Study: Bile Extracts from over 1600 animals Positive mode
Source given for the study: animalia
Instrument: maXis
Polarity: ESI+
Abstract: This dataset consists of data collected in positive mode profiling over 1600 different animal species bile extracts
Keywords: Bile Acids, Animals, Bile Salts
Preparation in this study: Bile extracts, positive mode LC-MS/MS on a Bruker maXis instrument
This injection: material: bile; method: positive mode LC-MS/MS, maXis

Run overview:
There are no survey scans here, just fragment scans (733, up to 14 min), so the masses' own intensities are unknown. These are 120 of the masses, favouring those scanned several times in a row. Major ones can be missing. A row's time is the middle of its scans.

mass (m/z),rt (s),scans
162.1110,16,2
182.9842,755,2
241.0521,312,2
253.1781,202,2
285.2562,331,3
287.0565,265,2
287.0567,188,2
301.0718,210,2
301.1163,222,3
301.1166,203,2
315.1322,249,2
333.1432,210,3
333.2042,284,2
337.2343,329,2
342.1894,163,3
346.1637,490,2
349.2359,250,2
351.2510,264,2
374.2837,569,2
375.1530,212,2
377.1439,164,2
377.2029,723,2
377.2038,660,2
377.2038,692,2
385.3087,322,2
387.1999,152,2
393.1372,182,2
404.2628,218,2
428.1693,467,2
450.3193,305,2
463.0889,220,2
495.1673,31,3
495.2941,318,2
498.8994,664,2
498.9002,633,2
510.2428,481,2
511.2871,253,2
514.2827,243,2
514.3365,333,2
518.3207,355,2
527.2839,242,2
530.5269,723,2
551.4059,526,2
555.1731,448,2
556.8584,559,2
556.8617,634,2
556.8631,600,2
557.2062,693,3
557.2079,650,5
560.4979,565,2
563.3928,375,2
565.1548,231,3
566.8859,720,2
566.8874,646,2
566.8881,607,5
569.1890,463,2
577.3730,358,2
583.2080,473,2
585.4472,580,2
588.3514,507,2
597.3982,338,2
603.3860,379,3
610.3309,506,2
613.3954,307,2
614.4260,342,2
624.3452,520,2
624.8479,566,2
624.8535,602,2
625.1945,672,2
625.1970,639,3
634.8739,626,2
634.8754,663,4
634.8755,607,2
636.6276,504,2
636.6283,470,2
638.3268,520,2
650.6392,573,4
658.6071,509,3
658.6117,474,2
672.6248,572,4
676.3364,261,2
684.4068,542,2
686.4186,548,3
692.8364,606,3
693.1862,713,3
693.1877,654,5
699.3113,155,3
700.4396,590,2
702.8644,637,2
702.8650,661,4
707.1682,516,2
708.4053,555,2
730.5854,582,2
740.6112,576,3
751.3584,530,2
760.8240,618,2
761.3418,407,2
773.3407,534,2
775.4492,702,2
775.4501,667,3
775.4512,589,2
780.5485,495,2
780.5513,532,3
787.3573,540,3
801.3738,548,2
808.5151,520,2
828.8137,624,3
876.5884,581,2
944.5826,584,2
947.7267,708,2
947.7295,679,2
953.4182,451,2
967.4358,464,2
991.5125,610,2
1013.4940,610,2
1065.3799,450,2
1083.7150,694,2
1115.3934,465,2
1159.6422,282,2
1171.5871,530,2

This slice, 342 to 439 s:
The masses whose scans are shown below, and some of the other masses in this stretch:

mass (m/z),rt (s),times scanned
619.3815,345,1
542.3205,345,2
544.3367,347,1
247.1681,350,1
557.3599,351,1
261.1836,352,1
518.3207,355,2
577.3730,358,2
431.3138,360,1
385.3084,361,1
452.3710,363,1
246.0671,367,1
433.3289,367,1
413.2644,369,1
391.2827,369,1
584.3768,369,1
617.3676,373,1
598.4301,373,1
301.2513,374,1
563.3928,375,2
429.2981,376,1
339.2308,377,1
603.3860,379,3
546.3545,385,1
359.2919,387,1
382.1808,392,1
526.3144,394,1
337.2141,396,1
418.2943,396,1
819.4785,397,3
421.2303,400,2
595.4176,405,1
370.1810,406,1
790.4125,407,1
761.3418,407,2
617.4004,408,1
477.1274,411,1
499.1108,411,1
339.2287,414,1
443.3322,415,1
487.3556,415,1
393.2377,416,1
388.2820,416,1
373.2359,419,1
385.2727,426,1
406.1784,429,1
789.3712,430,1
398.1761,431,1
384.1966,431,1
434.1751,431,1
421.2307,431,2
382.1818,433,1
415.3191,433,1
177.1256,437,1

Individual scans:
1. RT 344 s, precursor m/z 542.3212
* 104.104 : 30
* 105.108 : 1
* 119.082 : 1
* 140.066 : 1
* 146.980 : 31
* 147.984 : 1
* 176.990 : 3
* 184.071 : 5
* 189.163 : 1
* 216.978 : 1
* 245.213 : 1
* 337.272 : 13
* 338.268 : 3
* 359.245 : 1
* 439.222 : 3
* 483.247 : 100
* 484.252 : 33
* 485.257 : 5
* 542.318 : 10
C26H50NNaO7P+; most likely C26H50NO7P as [M+Na]+. No structure assigned. Class: Glycerophospholipids.
Peak formulas, by exact mass:
542.318 C26H50NNaO7P+ precursor
483.247 C23H41NaO7P+ (C3H9N lost)
337.272 C21H37O3+
146.980 C2H5NaO4P+

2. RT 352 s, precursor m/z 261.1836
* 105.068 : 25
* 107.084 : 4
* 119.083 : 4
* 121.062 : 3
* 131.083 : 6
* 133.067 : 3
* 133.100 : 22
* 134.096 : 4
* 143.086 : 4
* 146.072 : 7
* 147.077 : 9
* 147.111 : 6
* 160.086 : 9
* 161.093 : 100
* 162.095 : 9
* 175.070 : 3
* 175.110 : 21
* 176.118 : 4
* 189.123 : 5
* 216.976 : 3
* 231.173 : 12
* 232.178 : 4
Tentative composition C17H25O2+. Another ion of the same compound would help confirm this. Much of the strong signal is not assigned to this ion.

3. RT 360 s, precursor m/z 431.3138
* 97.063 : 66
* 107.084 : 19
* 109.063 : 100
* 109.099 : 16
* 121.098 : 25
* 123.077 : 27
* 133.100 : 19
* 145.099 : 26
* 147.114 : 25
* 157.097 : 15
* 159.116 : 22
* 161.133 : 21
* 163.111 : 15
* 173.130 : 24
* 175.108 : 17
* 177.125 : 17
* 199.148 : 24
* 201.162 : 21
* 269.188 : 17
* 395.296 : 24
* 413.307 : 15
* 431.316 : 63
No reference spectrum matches. No confident formula. By mass alone: 173.130 C13H17+, 163.111 C11H15O+, 159.116 C12H15+, 145.099 C11H13+, 133.100 C10H13+, 107.084 C8H11+.

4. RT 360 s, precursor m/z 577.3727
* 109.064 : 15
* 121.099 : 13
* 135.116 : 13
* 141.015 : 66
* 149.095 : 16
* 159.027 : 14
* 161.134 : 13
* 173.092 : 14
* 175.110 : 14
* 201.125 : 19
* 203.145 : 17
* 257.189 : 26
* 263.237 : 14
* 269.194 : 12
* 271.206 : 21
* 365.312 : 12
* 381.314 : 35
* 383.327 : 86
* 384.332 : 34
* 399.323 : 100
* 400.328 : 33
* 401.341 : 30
Tentative composition C33H53O8+.

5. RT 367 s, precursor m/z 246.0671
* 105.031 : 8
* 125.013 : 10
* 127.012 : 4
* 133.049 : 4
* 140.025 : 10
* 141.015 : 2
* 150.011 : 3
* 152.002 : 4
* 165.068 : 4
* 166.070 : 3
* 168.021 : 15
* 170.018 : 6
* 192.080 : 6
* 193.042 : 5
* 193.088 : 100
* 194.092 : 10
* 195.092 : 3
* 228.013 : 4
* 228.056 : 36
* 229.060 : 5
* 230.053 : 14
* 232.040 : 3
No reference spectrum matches. Formula candidates: C14H13ClNO+ 0.62. The first would be C14H12ClNO as [M+H]+. Assuming C14H13ClNO+: peaks explained: 228.056 C14H11ClN+, 192.080 C14H10N+, 140.025 C7H7ClN+. Precursor loses H2O to 228.056.

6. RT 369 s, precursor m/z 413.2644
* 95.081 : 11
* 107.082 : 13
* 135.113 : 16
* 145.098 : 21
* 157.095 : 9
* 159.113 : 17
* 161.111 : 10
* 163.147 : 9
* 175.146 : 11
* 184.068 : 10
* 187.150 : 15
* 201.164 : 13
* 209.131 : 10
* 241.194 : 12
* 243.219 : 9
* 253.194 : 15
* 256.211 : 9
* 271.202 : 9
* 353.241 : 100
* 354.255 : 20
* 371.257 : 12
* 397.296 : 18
Tentative composition C24H38NaO4+.
Peak formulas, by exact mass:
371.257 C24H35O3+
354.255 C24H34O2+•
353.241 C22H34NaO2+ (C2H4O2 lost)
271.202 C17H28NaO+
253.194 C19H25+
241.194 C18H25+
209.131 C16H17+
175.146 C13H19+
163.147 C12H19+

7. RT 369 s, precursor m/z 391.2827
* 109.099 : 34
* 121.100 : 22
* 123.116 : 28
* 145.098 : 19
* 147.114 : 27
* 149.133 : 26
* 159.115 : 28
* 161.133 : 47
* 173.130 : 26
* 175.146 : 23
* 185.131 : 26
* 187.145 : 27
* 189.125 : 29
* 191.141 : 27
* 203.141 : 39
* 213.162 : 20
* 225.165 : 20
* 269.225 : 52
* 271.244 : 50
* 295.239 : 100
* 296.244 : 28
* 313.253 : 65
Composition C24H39O4+; not identified further.

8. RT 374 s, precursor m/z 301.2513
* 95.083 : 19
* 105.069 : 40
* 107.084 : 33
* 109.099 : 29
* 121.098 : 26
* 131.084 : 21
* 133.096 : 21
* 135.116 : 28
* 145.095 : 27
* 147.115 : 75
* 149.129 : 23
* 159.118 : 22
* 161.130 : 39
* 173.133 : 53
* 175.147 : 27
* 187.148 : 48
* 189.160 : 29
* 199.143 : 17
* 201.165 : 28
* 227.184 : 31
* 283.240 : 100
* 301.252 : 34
Tentative composition C21H33O+. Another ion of the same compound would help confirm this.

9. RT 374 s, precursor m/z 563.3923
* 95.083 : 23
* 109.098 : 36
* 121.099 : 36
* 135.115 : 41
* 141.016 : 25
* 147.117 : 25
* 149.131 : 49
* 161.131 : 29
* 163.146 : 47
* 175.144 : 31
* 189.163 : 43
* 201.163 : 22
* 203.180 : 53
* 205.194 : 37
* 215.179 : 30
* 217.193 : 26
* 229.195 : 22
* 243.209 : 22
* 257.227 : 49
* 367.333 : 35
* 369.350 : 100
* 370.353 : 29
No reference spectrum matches. No confident formula. By mass alone: 163.146 C12H19+, 161.131 C12H17+, 149.131 C11H17+.

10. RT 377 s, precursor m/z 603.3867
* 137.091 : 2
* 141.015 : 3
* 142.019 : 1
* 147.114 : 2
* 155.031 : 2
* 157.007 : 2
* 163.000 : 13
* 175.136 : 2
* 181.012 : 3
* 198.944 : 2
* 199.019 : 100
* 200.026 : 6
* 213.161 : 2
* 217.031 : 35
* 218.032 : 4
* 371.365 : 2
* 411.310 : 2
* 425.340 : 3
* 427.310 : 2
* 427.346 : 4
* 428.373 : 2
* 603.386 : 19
C33H56NaO8+; most likely C33H56O8 as [M+Na]+. No structure assigned. Class: Steroids and steroid derivatives.
Peak formulas, by exact mass:
603.386 C33H56NaO8+ precursor
217.031 C6H10NaO7+
199.019 C6H8NaO6+
163.000 C6H4NaO4+

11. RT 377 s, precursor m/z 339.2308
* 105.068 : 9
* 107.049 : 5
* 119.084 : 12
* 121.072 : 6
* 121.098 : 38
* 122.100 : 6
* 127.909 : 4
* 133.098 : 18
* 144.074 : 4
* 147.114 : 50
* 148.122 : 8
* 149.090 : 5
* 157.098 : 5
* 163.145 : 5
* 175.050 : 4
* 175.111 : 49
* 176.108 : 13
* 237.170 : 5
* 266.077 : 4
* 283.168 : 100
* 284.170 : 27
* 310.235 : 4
Tentative composition C23H31O2+. Possibly formed in the source.
Peak formulas, by exact mass:
283.168 C19H23O2+ (C4H8 lost)
175.111 C12H15O+
119.084 C9H11+
105.068 C8H9+

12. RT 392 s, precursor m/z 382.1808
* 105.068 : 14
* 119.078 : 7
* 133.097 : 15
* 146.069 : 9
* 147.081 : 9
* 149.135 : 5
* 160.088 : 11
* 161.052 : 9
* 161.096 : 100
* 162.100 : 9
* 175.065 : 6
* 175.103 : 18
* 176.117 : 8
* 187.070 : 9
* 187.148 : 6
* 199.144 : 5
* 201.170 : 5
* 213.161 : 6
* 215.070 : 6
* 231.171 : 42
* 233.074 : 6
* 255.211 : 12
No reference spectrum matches. No confident formula. By mass alone: 105.068 C8H9+.

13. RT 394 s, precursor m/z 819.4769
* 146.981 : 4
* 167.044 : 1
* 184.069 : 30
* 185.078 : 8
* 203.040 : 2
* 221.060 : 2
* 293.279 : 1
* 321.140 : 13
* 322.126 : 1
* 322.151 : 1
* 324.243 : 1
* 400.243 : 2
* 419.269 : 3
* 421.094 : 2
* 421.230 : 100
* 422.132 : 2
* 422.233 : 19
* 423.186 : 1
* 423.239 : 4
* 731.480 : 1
Composition C36H78NaO14P2+; not identified further. Class: Organic phosphoric acids and derivatives.

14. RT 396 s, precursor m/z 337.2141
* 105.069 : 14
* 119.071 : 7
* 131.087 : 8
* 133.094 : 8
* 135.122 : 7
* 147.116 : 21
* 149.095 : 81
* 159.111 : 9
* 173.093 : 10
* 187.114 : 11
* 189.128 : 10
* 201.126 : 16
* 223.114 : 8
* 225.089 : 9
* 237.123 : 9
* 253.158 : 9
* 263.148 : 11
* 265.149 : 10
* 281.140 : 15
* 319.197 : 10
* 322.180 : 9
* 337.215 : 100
Tentative composition C23H29O2+.
Peak formulas, by exact mass:
337.215 C23H29O2+ precursor
225.089 C15H13O2+
201.126 C14H17O+
149.095 C10H13O+
147.116 C11H15+
105.069 C8H9+
Ranked candidates for C23H28O2 [M+H]+:
4,4,4',4',6,6'-hexamethyl-2,2'-spirobi[3H-chromene], Cc1ccc2c(c1)C(C)(C)CC1(CC(C)(C)c3cc(C)ccc3O1)O2 0.21
4,4,4',4',7,7'-hexamethyl-2,2'-spirobi[3H-chromene], Cc1ccc2c(c1)OC1(CC2(C)C)CC(C)(C)c2ccc(C)cc2O1 0.14
1,1,1',1',6,6'-hexamethyl-3,3'-spirobi[2H-indene]-5,5'-diol, Cc1cc2c(cc1O)C1(CC2(C)C)CC(C)(C)c2cc(C)c(O)cc21 0.10
4,4,4',4',6',7-hexamethyl-2,2'-spirobi[3H-chromene], Cc1ccc2c(c1)OC1(CC2(C)C)CC(C)(C)c2cc(C)ccc2O1 0.09
none of these 0.46

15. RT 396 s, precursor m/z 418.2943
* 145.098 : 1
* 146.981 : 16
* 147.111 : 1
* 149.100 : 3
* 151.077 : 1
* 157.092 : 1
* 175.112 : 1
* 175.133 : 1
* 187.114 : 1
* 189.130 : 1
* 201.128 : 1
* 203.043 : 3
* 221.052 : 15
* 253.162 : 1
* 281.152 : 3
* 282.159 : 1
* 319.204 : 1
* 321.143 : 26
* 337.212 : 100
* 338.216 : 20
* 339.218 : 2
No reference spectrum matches. Formula candidates: C25H40NO4+ 0.09.

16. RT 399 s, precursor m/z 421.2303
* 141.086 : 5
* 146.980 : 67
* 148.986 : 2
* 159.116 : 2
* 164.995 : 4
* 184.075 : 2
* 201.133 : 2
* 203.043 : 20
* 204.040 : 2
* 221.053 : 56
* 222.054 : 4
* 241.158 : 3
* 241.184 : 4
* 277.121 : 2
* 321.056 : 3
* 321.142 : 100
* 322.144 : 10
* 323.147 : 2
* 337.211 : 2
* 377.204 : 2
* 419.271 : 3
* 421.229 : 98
Composition C18H39NaO7P+; not identified further. Class: Organic phosphoric acids and derivatives.
Peak formulas, by exact mass:
421.229 C18H39NaO7P+ precursor
321.142 C12H27NaO6P+
221.053 C6H15NaO5P+
203.043 C6H13NaO4P+
146.980 C2H5NaO4P+

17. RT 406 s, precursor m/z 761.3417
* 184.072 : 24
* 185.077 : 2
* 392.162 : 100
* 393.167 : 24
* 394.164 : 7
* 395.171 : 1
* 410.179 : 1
Tentative composition C44H54N2NaO4S2+. Another ion of the same compound would help confirm this.

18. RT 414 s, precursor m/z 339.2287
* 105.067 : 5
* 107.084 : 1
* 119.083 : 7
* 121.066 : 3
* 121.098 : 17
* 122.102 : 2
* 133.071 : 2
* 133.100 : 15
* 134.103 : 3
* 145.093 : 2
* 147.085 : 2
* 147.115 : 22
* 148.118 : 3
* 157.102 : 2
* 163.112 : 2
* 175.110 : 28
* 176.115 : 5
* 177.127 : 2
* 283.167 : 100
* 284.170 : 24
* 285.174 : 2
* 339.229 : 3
Tentative composition C21H32NaO2+. Another ion of the same compound would help confirm this.

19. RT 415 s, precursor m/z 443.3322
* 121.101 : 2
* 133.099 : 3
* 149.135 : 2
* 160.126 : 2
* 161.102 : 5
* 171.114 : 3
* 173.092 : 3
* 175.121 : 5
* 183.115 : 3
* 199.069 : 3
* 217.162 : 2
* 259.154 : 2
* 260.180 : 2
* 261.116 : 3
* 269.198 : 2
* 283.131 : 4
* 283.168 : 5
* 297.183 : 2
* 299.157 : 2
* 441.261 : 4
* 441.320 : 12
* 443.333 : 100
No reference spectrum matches. No confident formula. By mass alone: 121.101 C9H13+.

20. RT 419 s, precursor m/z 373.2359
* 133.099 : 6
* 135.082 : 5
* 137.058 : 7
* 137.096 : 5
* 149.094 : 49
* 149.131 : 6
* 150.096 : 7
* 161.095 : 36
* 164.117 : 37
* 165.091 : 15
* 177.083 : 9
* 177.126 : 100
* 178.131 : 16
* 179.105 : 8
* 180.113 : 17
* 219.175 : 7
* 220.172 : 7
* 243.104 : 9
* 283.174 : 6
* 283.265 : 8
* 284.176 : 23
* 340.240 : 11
C23H33O4+; most likely C23H32O4 as [M+H]+. No structure assigned.
Peak formulas, by exact mass:
284.176 C19H24O2+•
180.113 C11H16O2+•
179.105 C11H15O2+
177.126 C12H17O+
161.095 C11H13O+
149.131 C11H17+
149.094 C10H13O+
137.096 C9H13O+
137.058 C8H9O2+

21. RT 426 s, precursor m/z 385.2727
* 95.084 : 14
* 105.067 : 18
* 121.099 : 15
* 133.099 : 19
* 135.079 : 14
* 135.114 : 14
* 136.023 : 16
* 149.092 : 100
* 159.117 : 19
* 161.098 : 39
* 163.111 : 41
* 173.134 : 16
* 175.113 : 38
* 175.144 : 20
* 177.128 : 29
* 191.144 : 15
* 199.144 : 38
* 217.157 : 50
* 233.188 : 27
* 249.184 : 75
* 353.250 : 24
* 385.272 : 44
Composition C25H37O3+; not identified further.

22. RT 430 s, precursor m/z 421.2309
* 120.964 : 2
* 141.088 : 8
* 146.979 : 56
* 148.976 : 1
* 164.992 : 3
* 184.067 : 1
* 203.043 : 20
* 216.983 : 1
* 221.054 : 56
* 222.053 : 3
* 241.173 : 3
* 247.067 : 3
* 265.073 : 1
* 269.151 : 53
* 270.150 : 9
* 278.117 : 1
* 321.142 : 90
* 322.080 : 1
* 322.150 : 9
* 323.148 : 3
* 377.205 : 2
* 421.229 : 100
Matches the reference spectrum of Tri(butoxyethyl)phosphate. Formula C18H39O7P, ion [M+Na]+, structure O(CCCC)CCOP(=O)(OCCOCCCC)OCCOCCCC. (Organic acids and derivatives / Organic phosphoric acids and derivatives).
Peak formulas, by exact mass:
421.229 C18H39NaO7P+ precursor
321.142 C12H27NaO6P+
221.054 C6H15NaO5P+
203.043 C6H13NaO4P+
141.088 C6H14NaO2+

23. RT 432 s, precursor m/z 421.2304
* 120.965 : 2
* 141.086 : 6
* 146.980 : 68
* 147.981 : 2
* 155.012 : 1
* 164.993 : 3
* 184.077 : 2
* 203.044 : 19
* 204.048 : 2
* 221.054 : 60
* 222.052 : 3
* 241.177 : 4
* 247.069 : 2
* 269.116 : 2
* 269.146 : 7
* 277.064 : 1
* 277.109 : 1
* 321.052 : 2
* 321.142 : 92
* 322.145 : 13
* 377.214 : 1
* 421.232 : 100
C18H39NaO7P+; most likely C18H39O7P as [M+Na]+. No structure assigned. Class: Organic phosphoric acids and derivatives.
Peak formulas, by exact mass:
421.232 C18H39NaO7P+ precursor
321.142 C12H27NaO6P+
146.980 C2H5NaO4P+
Ranked candidates for C18H39O7P [M+Na]+:
Tri(butoxyethyl)phosphate, CCCCOCCOP(=O)(OCCOCCCC)OCCOCCCC 0.17
none of these 0.83

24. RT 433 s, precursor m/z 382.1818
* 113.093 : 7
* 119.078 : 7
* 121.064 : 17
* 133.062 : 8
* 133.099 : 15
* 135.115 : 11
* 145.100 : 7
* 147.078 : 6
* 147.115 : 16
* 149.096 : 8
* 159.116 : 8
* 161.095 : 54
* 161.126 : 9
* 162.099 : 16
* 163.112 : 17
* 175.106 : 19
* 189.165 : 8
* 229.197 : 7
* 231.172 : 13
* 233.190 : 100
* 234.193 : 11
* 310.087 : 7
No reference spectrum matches. No confident formula. By mass alone: 159.116 C12H15+, 147.115 C11H15+, 145.100 C11H13+, 121.064 C8H9O+.

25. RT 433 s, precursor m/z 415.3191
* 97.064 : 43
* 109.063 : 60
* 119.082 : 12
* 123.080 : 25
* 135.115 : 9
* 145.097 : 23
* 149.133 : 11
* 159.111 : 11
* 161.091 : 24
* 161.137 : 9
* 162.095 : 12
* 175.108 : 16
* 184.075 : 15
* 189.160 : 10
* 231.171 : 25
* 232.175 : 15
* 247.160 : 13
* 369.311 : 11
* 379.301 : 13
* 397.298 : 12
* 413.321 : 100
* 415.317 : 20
Composition C27H43O3+; not identified further. Much of the strong signal is not assigned to this ion.

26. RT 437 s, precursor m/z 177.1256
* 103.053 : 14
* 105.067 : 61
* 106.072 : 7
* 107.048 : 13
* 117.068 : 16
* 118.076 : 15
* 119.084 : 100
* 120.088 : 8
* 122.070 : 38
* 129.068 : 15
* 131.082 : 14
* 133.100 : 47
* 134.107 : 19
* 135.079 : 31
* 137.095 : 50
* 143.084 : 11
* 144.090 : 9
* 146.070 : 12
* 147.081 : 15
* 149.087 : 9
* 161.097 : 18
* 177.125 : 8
Tentative composition C12H17O+. Much of the strong signal is not assigned to this ion.

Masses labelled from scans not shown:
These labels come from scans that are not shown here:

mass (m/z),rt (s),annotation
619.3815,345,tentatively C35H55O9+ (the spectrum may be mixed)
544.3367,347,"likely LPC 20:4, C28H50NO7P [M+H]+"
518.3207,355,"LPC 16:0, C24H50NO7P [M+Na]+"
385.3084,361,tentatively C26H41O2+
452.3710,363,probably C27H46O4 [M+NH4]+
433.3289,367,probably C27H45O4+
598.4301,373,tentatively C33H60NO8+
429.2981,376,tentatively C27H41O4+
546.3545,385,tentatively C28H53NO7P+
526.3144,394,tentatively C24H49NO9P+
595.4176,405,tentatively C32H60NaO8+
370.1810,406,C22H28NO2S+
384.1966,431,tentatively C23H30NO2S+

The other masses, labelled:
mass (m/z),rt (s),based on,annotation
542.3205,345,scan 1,probably C26H50NO7P [M+Na]+
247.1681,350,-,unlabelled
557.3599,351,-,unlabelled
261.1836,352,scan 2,tentatively C17H25O2+ (the spectrum may be mixed)
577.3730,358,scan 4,tentatively C33H53O8+
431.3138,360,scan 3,unlabelled
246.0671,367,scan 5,unlabelled
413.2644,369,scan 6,tentatively C24H38NaO4+
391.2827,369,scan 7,probably C24H39O4+
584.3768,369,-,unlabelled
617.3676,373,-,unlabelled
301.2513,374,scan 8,tentatively C21H33O+
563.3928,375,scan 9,unlabelled
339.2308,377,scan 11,tentatively C23H31O2+
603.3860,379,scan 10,probably C33H56O8 [M+Na]+
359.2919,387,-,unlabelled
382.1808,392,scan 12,unlabelled
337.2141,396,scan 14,tentatively C23H29O2+
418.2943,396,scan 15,unlabelled
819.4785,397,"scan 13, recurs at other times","C36H78NaO14P2+ (perhaps background, or a peak's tail)"
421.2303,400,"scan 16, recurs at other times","C18H39NaO7P+ (perhaps background, or a peak's tail)"
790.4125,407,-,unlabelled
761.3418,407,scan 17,tentatively C44H54N2NaO4S2+
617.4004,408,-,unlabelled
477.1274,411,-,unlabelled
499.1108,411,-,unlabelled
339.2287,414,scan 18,tentatively C21H32NaO2+
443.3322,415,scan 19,unlabelled
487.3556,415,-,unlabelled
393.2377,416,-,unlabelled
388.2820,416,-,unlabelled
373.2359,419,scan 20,probably C23H32O4 [M+H]+
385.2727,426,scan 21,probably C25H37O3+
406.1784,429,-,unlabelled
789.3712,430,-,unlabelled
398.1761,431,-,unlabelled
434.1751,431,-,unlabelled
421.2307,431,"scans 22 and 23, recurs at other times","putatively Tri(butoxyethyl)phosphate, C18H39O7P [M+Na]+, usually a lab contaminant (perhaps background, or a peak's tail)"
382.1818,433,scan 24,unlabelled
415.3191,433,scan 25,probably C27H43O3+ (the spectrum may be mixed)
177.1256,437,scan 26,tentatively C12H17O+ (the spectrum may be mixed)